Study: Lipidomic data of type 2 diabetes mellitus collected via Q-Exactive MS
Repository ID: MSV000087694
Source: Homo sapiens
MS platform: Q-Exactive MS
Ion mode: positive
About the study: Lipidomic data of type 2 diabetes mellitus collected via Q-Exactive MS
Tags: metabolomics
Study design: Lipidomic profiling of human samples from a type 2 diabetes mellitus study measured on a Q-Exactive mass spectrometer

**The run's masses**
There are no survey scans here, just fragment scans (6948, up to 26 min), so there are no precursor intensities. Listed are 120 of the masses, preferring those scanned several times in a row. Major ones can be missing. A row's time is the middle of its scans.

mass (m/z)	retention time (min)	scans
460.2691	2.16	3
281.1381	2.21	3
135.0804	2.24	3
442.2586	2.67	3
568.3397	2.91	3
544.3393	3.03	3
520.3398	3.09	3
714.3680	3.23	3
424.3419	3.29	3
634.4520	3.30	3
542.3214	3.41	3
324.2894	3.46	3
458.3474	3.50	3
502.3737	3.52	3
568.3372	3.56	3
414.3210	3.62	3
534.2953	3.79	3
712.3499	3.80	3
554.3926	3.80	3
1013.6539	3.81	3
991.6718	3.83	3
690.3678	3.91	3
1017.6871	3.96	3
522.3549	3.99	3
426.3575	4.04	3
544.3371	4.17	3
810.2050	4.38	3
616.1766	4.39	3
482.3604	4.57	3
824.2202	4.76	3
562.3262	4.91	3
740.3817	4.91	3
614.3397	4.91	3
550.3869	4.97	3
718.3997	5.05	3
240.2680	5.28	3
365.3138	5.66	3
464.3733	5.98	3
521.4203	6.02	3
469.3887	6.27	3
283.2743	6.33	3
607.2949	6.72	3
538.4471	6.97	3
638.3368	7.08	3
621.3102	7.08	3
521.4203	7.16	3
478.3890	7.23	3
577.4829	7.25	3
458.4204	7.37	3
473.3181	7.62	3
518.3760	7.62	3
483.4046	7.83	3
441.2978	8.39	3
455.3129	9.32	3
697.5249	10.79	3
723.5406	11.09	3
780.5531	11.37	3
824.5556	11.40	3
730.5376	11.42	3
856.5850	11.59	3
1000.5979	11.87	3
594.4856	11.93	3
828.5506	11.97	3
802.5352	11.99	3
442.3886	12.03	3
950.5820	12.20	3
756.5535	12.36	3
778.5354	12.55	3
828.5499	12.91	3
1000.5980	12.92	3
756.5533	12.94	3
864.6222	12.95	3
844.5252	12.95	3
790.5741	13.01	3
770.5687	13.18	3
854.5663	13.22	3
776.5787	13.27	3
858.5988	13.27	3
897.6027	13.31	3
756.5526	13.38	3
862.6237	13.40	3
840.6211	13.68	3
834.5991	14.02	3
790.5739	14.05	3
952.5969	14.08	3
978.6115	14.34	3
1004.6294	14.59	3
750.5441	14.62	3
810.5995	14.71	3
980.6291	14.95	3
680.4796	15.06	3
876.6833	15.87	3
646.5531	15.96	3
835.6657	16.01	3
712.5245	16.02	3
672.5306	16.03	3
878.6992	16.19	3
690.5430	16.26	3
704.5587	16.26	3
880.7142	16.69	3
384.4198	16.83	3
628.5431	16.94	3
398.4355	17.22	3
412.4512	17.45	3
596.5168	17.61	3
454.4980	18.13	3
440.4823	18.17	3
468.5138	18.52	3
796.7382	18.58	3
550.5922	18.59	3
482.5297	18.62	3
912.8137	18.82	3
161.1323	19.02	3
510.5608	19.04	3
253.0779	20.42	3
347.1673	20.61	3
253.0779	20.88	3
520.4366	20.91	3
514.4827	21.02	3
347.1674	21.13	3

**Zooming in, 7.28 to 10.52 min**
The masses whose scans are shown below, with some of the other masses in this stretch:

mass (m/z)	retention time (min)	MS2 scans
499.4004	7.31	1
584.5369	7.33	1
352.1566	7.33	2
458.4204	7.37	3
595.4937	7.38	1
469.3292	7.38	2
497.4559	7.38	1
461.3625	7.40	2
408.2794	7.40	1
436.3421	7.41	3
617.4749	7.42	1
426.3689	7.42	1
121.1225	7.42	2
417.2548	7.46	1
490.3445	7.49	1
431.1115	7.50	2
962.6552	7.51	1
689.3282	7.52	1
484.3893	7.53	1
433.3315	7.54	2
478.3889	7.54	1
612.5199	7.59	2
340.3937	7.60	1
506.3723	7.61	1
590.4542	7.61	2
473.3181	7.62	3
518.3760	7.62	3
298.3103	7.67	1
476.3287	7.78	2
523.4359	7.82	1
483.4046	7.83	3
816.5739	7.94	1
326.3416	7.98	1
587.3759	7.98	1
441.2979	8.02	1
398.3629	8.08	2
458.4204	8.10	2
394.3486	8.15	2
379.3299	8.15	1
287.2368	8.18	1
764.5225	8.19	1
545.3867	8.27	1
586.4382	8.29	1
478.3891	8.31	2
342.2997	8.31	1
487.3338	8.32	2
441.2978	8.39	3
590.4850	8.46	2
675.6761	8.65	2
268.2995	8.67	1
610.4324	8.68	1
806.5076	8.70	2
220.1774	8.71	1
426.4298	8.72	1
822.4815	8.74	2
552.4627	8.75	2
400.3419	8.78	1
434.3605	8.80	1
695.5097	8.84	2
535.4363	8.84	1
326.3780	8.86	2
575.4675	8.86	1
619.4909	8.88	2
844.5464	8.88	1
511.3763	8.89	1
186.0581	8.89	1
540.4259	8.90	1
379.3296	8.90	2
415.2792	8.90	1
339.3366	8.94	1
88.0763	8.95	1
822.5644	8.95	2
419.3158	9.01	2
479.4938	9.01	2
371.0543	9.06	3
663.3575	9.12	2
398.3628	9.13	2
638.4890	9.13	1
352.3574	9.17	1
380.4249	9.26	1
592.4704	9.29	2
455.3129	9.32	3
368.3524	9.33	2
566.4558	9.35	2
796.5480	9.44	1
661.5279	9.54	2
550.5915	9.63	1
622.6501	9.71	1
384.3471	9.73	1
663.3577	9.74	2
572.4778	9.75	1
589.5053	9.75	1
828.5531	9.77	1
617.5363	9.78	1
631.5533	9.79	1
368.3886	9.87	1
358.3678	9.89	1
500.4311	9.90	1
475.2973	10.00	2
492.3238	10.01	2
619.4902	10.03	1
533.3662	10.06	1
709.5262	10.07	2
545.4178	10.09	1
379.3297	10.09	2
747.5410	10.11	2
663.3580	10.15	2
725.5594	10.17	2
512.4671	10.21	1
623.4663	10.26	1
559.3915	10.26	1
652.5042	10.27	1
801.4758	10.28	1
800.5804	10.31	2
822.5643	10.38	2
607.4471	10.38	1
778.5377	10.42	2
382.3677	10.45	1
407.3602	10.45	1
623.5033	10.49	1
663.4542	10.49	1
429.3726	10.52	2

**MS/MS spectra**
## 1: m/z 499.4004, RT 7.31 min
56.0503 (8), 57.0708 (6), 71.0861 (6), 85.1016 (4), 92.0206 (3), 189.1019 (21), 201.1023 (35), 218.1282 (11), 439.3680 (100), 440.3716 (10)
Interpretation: Tentative composition C30H51N4O2+.

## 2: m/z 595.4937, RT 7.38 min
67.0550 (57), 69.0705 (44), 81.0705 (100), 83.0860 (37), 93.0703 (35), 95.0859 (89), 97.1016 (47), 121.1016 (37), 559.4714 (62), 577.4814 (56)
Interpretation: Fragments with one fitting formula: 121.1016 C9H13+, 97.1016 C7H13+, 95.0859 C7H11+, 93.0703 C7H9+, 83.0860 C6H11+, 81.0705 C6H9+, 69.0705 C5H9+, 67.0550 C5H7+.

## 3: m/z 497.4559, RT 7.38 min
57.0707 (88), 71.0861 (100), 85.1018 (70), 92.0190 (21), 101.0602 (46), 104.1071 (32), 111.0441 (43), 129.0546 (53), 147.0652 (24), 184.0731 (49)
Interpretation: Fragments with one fitting formula: 129.0546 C6H9O3+, 111.0441 C6H7O2+, 104.1071 C5H14NO+, 101.0602 C5H9O2+, 85.1018 C6H13+, 71.0861 C5H11+.

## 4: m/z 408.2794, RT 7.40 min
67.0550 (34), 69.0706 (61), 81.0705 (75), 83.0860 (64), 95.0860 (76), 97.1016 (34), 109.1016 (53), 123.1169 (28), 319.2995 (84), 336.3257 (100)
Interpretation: Fragments with one fitting formula: 123.1169 C9H15+, 109.1016 C8H13+, 97.1016 C7H13+, 95.0860 C7H11+, 83.0860 C6H11+, 81.0705 C6H9+, 69.0706 C5H9+.

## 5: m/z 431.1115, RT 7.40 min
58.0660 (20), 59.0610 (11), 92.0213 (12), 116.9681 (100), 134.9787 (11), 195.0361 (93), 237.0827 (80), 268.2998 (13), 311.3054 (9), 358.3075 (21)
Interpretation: Fragments with one fitting formula: 59.0610 C2H7N2+.

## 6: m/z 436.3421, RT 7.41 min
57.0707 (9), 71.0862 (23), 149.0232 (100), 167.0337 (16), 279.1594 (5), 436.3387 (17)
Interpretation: Likely formula C26H42O4 ([M+NH4]+, ion C26H46NO4+). Confidence 0.92. Class: Benzene and substituted derivatives.
Fragment ions: 57.0707 = C4H9+; 71.0862 = C5H11+; 149.0232 = C8H5O3+; 167.0337 = C8H7O4+; 279.1594 = C16H23O4+ loss of C10H23N; 436.3387 = C26H46NO4+ precursor
Possible structures for C26H42O4 [M+NH4]+ (probability): 11% Dinonyl phthalate, CCCCCCCCCOC(=O)c1ccccc1C(=O)OCCCCCCCCC; 5% Octyl decyl phthalate, CCCCCCCCCCOC(=O)c1ccccc1C(=O)OCCCCCCCC; 4% 1-O-heptyl 2-O-undecyl benzene-1,2-dicarboxylate, CCCCCCCCCCCOC(=O)c1ccccc1C(=O)OCCCCCCC; 3% bis(2-ethylheptyl) benzene-1,2-dicarboxylate, CCCCCC(CC)COC(=O)c1ccccc1C(=O)OCC(CC)CCCCC; 77% not listed

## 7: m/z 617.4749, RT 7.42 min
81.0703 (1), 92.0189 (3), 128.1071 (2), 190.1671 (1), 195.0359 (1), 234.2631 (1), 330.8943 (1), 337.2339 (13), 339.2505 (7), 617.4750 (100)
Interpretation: Tentative composition C36H66NaO6+. A better scan would help confirm this.

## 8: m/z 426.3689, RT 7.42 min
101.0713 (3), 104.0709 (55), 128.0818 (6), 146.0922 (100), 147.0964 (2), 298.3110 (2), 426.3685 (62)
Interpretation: Fragments with one fitting formula: 128.0818 C5H10N3O+, 104.0709 C4H10NO2+.

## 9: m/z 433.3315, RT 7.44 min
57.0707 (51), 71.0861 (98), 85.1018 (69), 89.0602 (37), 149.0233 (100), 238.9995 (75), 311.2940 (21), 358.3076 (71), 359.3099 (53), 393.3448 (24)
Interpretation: Likely formula C27H44O4 ([M+H]+, ion C27H45O4+). Confidence 0.73.
Fragment ions: 57.0707 = C4H9+; 71.0861 = C5H11+; 85.1018 = C6H13+; 149.0233 = C8H5O3+

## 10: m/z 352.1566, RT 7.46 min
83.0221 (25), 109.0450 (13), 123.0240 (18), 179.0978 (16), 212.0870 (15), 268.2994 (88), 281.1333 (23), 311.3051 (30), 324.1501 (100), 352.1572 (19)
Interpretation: Not annotated.

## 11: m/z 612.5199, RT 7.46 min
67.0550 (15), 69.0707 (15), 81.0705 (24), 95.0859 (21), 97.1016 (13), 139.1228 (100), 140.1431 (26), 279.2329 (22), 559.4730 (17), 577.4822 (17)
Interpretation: Tentative composition C36H70NO6+. Confidence 0.79.
Fragment ions: 67.0550 = C5H7+; 69.0707 = C5H9+; 81.0705 = C6H9+; 95.0859 = C7H11+; 97.1016 = C7H13+; 279.2329 = C18H31O2+; 559.4730 = C36H63O4+ loss of 2 H2O + NH3

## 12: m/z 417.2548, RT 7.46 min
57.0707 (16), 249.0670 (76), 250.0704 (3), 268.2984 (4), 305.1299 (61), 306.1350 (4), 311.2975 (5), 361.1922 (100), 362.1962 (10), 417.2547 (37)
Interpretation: Likely formula C25H37O3P ([M+H]+, ion C25H38O3P+).

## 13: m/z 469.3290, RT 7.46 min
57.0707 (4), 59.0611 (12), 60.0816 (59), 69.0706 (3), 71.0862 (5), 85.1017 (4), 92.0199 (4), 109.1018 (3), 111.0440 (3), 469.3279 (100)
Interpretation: Tentative composition C28H46NaO4+. A better scan would help confirm this.

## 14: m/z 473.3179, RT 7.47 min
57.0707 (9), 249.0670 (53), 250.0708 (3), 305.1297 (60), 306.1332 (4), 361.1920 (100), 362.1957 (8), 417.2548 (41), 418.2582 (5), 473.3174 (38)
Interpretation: Likely formula C29H45O3P ([M+H]+, ion C29H46O3P+).

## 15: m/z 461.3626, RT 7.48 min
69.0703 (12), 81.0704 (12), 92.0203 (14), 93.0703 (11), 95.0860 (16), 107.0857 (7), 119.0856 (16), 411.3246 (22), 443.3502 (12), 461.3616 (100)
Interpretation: Fragments with one fitting formula: 119.0856 C9H11+, 107.0857 C8H11+, 95.0860 C7H11+, 93.0703 C7H9+, 81.0704 C6H9+, 69.0703 C5H9+.

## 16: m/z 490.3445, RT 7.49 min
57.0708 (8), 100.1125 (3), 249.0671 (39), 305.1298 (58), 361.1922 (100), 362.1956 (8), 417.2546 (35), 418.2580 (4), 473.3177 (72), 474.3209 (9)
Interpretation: Tentative composition C29H49NO3P+.

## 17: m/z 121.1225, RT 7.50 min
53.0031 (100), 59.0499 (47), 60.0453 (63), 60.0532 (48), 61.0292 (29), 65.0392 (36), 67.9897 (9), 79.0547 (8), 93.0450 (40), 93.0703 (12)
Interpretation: No confident match or formula.

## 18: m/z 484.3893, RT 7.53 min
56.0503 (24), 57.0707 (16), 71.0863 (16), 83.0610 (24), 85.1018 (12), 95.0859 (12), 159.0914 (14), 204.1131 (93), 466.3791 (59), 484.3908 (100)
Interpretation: Likely formula C30H49N3O2 ([M+H]+, ion C30H50N3O2+). Confidence 0.98. Class: Azoles.
Fragment ions: 56.0503 = C3H6N+; 57.0707 = C4H9+; 71.0863 = C5H11+; 83.0610 = C4H7N2+; 85.1018 = C6H13+; 95.0859 = C7H11+; 159.0914 = C10H11N2+; 204.1131 = C11H14N3O+; 466.3791 = C30H48N3O+ loss of H2O; 484.3908 = C30H50N3O2+ precursor
Possible structures for C30H49N3O2 [M+H]+ (probability): 20% CCCCCCCCCCCCCCCCCCC(=O)Nc1c(C)n(C)n(-c2ccccc2)c1=O (in silico); 80% not listed

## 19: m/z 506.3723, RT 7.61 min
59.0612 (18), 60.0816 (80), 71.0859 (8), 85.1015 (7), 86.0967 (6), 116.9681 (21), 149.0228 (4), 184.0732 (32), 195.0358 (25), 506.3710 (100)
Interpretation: Comes out with scan 18, and the two masses fit one molecule, C30H49N3O2, as [M+H]+ there and [M+Na]+ here. Going by this scan only: Fragments with one fitting formula: 86.0967 C5H12N+, 85.1015 C6H13+, 71.0859 C5H11+.

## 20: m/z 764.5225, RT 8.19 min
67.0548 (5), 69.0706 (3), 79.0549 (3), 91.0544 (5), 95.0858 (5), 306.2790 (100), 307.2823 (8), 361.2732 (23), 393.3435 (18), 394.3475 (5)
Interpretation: [M+H]+ of C43H74NO8P; probably LNAPE 20:4/N-18:2, CCCCCC=CCC=CCC=CCC=CCCCC(=O)OCC(O)COP(=O)(O)OCCNC(=O)CCCCCCCC=CCC=CCCCCC or a near isomer. Confidence 0.77. Class: Glycerophospholipids.
Fragment ions: 67.0548 = C5H7+; 91.0544 = C7H7+; 95.0858 = C7H11+; 306.2790 = C20H36NO+
Possible structures for C43H74NO8P [M+H]+ (probability): 25% LNAPE 20:4/N-18:2, CCCCCC=CCC=CCC=CCC=CCCCC(=O)OCC(O)COP(=O)(O)OCCNC(=O)CCCCCCCC=CCC=CCCCCC; 75% not listed

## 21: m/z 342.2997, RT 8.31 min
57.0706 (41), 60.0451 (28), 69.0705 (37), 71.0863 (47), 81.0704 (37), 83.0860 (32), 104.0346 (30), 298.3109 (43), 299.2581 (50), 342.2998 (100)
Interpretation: Ion formula C20H40NO3+; adduct and structure open. Confidence 0.96.
Fragment ions: 57.0706 = C4H9+; 60.0451 = C2H6NO+; 69.0705 = C5H9+; 71.0863 = C5H11+; 81.0704 = C6H9+; 83.0860 = C6H11+; 104.0346 = C3H6NO3+; 298.3109 = C19H40NO+ loss of CO2; 299.2581 = C18H35O3+ loss of C2H5N; 342.2998 = C20H40NO3+ precursor

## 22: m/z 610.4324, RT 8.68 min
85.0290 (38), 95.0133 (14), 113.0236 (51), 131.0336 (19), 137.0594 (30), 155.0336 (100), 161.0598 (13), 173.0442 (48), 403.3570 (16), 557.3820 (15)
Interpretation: Likely formula C34H56O8 ([M+NH4]+, ion C34H60NO8+). Confidence 0.97.
Fragment ions: 85.0290 = C4H5O2+; 95.0133 = C5H3O2+; 113.0236 = C5H5O3+; 131.0336 = C5H7O4+; 137.0594 = C8H9O2+; 155.0336 = C7H7O4+; 161.0598 = C10H9O2+; 173.0442 = C7H9O5+; 403.3570 = C27H47O2+

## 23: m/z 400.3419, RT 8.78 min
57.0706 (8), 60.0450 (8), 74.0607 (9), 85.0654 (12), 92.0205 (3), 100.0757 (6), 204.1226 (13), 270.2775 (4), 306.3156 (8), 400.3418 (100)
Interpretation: Ion formula C23H46NO4+; adduct and structure open. Confidence 0.94.
Fragment ions: 57.0706 = C4H9+; 60.0450 = C2H6NO+; 74.0607 = C3H8NO+; 85.0654 = C5H9O+; 100.0757 = C5H10NO+; 204.1226 = C9H18NO4+ loss of C14H28; 306.3156 = C21H40N+ loss of C2H6O4; 400.3418 = C23H46NO4+ precursor

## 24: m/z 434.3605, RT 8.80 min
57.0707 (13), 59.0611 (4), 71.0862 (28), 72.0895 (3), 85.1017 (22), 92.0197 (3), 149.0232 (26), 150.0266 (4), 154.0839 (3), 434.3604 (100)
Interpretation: Likely formula C25H49NO3 ([M+Na]+, ion C25H49NNaO3+). Confidence 0.92. Class: Carboxylic acids and derivatives. This ion alone may not settle the call.
Fragment ions: 57.0707 = C4H9+; 71.0862 = C5H11+; 85.1017 = C6H13+; 154.0839 = C6H13NNaO2+; 434.3604 = C25H49NNaO3+ precursor

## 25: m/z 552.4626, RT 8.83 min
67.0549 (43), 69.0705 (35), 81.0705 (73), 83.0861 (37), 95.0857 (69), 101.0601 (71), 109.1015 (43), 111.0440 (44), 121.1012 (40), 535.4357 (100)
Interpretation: Tentative composition C33H62NO5+. Confidence 0.53.
Fragment ions: 67.0549 = C5H7+; 69.0705 = C5H9+; 81.0705 = C6H9+; 83.0861 = C6H11+; 95.0857 = C7H11+; 101.0601 = C5H9O2+; 109.1015 = C8H13+; 111.0440 = C6H7O2+; 121.1012 = C9H13+; 535.4357 = C33H59O5+ loss of NH3

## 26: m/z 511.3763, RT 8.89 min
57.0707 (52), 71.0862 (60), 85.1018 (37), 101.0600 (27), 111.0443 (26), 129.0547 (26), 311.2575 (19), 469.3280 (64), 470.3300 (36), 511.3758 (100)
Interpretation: Fragments with one fitting formula: 129.0547 C6H9O3+, 111.0443 C6H7O2+, 101.0600 C5H9O2+, 85.1018 C6H13+, 71.0862 C5H11+.

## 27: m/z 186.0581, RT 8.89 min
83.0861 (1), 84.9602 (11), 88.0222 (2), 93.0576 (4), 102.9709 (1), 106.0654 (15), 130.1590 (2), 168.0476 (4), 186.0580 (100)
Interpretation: Tentative composition C8H12NO2S+. Confidence 0.62.
Fragment ions: 83.0861 = C6H11+ loss of C2HNO2S; 88.0222 = C3H6NS+ loss of C5H6O2; 93.0576 = C6H7N+•; 106.0654 = C7H8N+ loss of CH4O2S; 168.0476 = C8H10NOS+ loss of H2O; 186.0580 = C8H12NO2S+ precursor

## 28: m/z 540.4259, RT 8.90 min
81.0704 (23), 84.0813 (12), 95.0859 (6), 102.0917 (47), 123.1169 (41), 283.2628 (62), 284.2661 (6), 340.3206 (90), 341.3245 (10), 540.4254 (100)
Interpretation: Likely formula C31H57NO6 ([M+H]+, ion C31H58NO6+).

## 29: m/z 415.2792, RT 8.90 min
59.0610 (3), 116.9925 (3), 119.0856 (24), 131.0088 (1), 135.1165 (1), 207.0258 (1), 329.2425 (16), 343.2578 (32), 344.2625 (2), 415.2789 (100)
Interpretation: Fragments with one fitting formula: 119.0856 C9H11+, 59.0610 C2H7N2+.

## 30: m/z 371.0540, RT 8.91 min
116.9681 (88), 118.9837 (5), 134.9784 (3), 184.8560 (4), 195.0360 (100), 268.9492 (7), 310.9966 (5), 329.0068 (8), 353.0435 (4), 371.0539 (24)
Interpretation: Reads as metal adduct ion. Confidence 0.78.

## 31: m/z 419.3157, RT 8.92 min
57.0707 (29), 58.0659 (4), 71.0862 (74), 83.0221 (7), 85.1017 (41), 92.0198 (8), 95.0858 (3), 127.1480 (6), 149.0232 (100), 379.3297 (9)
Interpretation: Likely formula C26H42O4 ([M+H]+, ion C26H43O4+). Confidence 0.97. Class: Benzene and substituted derivatives.
Fragment ions: 57.0707 = C4H9+; 71.0862 = C5H11+; 85.1017 = C6H13+; 127.1480 = C9H19+; 149.0232 = C8H5O3+

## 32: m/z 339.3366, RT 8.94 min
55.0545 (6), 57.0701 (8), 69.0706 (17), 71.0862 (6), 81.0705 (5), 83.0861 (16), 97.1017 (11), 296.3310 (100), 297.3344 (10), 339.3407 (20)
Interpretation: [M+H]+ of C21H42N2O; a weak lead is [(Z)-icos-11-enyl]urea, CCCCCCCCC=CCCCCCCCCCCNC(N)=O or something close to it. Confidence 0.51. Class: Carboximidic acids and derivatives.
Fragment ions: 55.0545 = C4H7+; 57.0701 = C4H9+; 69.0706 = C5H9+; 71.0862 = C5H11+; 81.0705 = C6H9+; 83.0861 = C6H11+; 97.1017 = C7H13+; 296.3310 = C20H42N+ loss of HNCO; 339.3407 = C21H43N2O+ precursor

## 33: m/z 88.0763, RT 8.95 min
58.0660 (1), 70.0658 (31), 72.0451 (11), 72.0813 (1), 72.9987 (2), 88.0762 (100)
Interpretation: Likely formula C4H9NO ([M+H]+, ion C4H10NO+). Confidence 0.83.
Fragment ions: 70.0658 = C4H8N+ loss of H2O; 72.0451 = C3H6NO+ loss of CH4; 88.0762 = C4H10NO+ precursor

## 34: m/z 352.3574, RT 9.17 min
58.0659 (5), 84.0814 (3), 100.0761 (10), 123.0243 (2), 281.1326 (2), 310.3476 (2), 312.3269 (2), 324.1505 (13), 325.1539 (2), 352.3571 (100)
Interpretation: Losses from the precursor: C2H2O to 310.3476. Fragments with one fitting formula: 100.0761 C5H10NO+, 84.0814 C5H10N+.

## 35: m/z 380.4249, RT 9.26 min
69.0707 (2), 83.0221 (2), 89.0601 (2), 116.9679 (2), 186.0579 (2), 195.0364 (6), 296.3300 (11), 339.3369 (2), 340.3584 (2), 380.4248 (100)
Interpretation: Fragments with one fitting formula: 89.0601 C4H9O2+.

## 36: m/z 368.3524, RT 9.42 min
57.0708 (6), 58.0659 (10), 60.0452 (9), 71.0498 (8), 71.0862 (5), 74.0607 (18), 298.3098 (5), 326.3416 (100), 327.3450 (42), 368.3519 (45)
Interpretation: Ion formula C23H46NO2+; adduct and structure open. Confidence 0.97.
Fragment ions: 57.0708 = C4H9+; 58.0659 = C3H8N+; 60.0452 = C2H6NO+; 71.0498 = C4H7O+; 71.0862 = C5H11+; 74.0607 = C3H8NO+; 326.3416 = C21H44NO+ loss of C2H2O; 368.3519 = C23H46NO2+ precursor

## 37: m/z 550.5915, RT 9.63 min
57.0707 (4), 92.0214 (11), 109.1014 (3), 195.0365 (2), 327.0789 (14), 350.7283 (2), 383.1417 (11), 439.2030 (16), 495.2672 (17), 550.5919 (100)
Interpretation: Fragments with one fitting formula: 109.1014 C8H13+.

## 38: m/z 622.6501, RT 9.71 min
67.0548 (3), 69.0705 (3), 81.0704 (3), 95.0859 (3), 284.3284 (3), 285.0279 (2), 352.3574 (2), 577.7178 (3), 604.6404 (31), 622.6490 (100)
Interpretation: Likely formula C41H83NO2 ([M+H]+, ion C41H84NO2+). Confidence 0.79.
Fragment ions: 67.0548 = C5H7+; 69.0705 = C5H9+; 81.0704 = C6H9+; 95.0859 = C7H11+; 352.3574 = C23H46NO+; 604.6404 = C41H82NO+ loss of H2O; 622.6490 = C41H84NO2+ precursor

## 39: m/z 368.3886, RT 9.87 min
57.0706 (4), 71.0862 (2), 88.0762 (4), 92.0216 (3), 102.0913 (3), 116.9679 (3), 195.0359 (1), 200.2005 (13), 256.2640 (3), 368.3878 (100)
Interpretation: Likely formula C24H49NO ([M+H]+, ion C24H50NO+). Confidence 0.96. Class: Fatty Acyls.
Fragment ions: 57.0706 = C4H9+; 71.0862 = C5H11+; 88.0762 = C4H10NO+; 102.0913 = C5H12NO+; 200.2005 = C12H26NO+ loss of C12H24; 256.2640 = C16H34NO+ loss of C8H16; 368.3878 = C24H50NO+ precursor

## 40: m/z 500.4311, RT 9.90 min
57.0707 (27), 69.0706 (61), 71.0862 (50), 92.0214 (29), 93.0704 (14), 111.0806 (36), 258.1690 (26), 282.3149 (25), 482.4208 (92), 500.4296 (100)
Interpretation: Tentative composition C29H58NO5+. Confidence 0.78.
Fragment ions: 57.0707 = C4H9+; 69.0706 = C5H9+; 71.0862 = C5H11+; 93.0704 = C7H9+; 111.0806 = C7H11O+; 482.4208 = C29H56NO4+ loss of H2O; 500.4296 = C29H58NO5+ precursor

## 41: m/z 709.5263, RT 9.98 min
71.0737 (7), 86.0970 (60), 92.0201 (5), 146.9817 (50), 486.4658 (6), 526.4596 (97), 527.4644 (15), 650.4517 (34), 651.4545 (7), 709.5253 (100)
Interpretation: Likely formula C38H75N2O6P ([M+Na]+, ion C38H75N2NaO6P+). Confidence 0.99. Class: Sphingolipids.
Fragment ions: 86.0970 = C5H12N+; 146.9817 = C2H5NaO4P+; 486.4658 = C31H61NNaO+; 526.4596 = C33H61NNaO2+ loss of C5H14NO4P; 650.4517 = C35H66NNaO6P+ loss of C3H9N; 709.5253 = C38H75N2NaO6P+ precursor

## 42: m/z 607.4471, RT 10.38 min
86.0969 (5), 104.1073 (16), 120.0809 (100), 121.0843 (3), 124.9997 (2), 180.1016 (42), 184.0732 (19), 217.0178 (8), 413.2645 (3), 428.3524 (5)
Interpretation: Likely formula C38H58N2O4 ([M+H]+, ion C38H59N2O4+). Confidence 0.97. Class: Carboxylic acids and derivatives.
Fragment ions: 86.0969 = C5H12N+; 104.1073 = C5H14NO+; 120.0809 = C8H10N+; 180.1016 = C10H14NO2+; 428.3524 = C28H46NO2+ loss of C10H13NO2
Possible structures for C38H58N2O4 [M+H]+ (probability): 8% CCCCCCCCCCCCCCCCCCC(=O)NC(Cc1ccccc1)C(=O)NC(Cc1ccccc1)C(=O)OC (in silico); 4% CCCCCCCCCCCCCCCCCCCC(=O)NC(Cc1ccccc1)C(=O)NC(Cc1ccccc1)C(=O)O (in silico); 3% CCCCCC=CCC=CCC=CCC=CCCCCCC(=O)NC(CC(C)C)C(=O)NC(Cc1ccccc1)C(=O)OC (in silico); 85% not listed

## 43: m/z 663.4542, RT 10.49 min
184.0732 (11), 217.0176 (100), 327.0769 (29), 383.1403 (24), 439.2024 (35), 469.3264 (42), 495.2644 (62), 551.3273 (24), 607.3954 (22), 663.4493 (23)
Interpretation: Ion formula C42H64O4P+; adduct and structure open.

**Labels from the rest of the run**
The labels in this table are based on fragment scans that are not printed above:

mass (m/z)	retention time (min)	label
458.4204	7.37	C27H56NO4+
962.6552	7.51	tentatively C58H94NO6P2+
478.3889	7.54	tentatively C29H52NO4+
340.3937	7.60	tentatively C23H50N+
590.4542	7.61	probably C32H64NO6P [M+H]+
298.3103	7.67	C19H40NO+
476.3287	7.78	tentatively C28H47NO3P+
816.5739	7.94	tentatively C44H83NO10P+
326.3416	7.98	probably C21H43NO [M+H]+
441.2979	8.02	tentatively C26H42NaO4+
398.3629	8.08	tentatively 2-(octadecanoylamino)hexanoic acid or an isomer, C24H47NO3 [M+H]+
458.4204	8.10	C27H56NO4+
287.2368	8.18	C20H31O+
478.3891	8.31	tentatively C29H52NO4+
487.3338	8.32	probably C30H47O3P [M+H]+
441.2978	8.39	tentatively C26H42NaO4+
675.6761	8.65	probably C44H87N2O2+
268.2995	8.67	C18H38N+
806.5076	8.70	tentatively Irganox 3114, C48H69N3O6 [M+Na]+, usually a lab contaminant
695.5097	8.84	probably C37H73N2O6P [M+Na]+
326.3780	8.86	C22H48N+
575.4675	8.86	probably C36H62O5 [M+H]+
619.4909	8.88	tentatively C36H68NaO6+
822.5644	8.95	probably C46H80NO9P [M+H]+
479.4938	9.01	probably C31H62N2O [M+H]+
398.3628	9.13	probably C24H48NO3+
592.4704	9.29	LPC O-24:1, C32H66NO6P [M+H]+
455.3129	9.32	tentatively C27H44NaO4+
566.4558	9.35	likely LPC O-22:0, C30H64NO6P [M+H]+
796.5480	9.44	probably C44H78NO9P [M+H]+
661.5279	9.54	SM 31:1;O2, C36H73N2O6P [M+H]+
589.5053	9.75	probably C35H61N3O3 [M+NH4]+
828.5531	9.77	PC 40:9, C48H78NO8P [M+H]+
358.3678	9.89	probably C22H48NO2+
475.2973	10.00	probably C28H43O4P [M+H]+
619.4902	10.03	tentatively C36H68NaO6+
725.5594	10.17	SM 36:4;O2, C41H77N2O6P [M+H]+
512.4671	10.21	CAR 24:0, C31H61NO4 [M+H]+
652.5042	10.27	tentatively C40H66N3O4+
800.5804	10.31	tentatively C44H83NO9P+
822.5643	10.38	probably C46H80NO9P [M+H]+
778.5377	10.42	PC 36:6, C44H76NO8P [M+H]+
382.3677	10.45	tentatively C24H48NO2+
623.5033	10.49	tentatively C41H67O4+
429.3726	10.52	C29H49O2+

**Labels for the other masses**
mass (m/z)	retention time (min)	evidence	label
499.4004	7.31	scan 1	tentatively C30H51N4O2+
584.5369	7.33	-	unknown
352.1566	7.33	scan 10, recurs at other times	unknown (perhaps background, or a peak's tail)
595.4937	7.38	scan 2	unknown
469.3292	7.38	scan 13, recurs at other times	tentatively C28H46NaO4+ (perhaps background, or a peak's tail)
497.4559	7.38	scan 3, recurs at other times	unknown (perhaps background, or a peak's tail)
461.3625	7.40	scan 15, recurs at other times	unknown (perhaps background, or a peak's tail)
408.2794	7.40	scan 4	unknown
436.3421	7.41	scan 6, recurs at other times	probably C26H42O4 [M+NH4]+ (perhaps background, or a peak's tail)
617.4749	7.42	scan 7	tentatively C36H66NaO6+
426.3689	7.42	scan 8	unknown
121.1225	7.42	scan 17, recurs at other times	unknown (perhaps background, or a peak's tail)
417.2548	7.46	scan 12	probably C25H37O3P [M+H]+
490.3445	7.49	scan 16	tentatively C29H49NO3P+
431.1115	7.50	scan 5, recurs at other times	unknown (perhaps background, or a peak's tail)
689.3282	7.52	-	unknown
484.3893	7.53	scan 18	probably C30H49N3O2 [M+H]+
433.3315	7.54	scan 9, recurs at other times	probably C27H44O4 [M+H]+ (perhaps background, or a peak's tail)
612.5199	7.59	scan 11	tentatively C36H70NO6+
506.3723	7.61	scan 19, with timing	probably [M+Na]+ of the molecule that gives 484.3893 (C30H49N3O2)
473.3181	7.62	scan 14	probably C29H45O3P [M+H]+
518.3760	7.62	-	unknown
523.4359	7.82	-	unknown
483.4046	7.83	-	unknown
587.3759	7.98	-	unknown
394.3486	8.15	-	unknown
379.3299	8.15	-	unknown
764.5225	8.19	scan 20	likely LNAPE 20:4/N-18:2 or an isomer, C43H74NO8P [M+H]+
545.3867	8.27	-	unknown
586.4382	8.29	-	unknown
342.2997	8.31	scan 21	C20H40NO3+
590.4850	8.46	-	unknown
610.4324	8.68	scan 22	probably C34H56O8 [M+NH4]+
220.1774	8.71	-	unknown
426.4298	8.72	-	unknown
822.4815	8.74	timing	probably [M+K]+ of the molecule that gives 806.5076 (tentatively Irganox 3114), usually a lab contaminant
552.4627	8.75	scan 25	tentatively C33H62NO5+
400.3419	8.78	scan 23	C23H46NO4+
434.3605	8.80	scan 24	probably C25H49NO3 [M+Na]+
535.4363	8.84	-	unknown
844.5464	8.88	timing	probably [M+Na]+ of the molecule that gives 822.5644 (C46H80NO9P)
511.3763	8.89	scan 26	unknown
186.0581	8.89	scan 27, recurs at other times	tentatively C8H12NO2S+ (perhaps background, or a peak's tail)
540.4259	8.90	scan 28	probably C31H57NO6 [M+H]+
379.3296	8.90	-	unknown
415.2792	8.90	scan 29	unknown
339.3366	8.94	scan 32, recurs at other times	tentatively [(Z)-icos-11-enyl]urea or an isomer, C21H42N2O [M+H]+ (perhaps background, or a peak's tail)
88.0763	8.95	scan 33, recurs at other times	probably C4H9NO [M+H]+ (perhaps background, or a peak's tail)
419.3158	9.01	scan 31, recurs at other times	probably C26H42O4 [M+H]+ (perhaps background, or a peak's tail)
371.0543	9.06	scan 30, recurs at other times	probably a metal adduct ion (perhaps background, or a peak's tail)
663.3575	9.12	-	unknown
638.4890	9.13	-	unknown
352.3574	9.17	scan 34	unknown
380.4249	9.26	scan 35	unknown
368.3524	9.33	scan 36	C23H46NO2+
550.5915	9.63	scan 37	unknown
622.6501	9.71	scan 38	probably C41H83NO2 [M+H]+
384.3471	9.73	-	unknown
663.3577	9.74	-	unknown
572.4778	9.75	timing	probably [M+H]+ of the molecule that gives 589.5053 (C35H61N3O3)
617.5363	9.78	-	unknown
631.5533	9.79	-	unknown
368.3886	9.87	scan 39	probably C24H49NO [M+H]+
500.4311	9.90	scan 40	tentatively C29H58NO5+
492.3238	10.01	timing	probably [M+NH4]+ of the molecule that gives 475.2973 (C28H43O4P)
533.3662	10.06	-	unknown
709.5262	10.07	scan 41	probably C38H75N2O6P [M+Na]+
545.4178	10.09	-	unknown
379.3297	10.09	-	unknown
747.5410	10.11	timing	probably [M+Na]+ of the molecule that gives 725.5594 (SM 36:4;O2)
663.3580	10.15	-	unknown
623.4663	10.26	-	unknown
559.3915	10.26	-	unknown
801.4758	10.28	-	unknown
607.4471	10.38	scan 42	probably C38H58N2O4 [M+H]+
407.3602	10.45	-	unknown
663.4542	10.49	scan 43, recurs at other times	probably C42H64O4P+ (perhaps background, or a peak's tail)

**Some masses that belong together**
- At 7.53 min, 2 masses probably come from one molecule, C30H49N3O2: 484.3893 [M+H]+ and 506.3723 [M+Na]+.
- At 8.70 min, 2 masses probably come from one molecule, tentatively Irganox 3114 (C48H69N3O6), usually a lab contaminant: 806.5076 [M+Na]+ and 822.4815 [M+K]+.
- At 8.95 min, 2 masses probably come from one molecule, C46H80NO9P: 822.5644 [M+H]+ and 844.5464 [M+Na]+.
- At 9.75 min, 2 masses probably come from one molecule, C35H61N3O3: 589.5053 [M+NH4]+ and 572.4778 [M+H]+.
- At 10.00 min, 2 masses probably come from one molecule, C28H43O4P: 475.2973 [M+H]+ and 492.3238 [M+NH4]+.
- At 10.17 min, 2 masses probably come from one molecule, SM 36:4;O2 (C41H77N2O6P): 725.5594 [M+H]+ and 747.5410 [M+Na]+.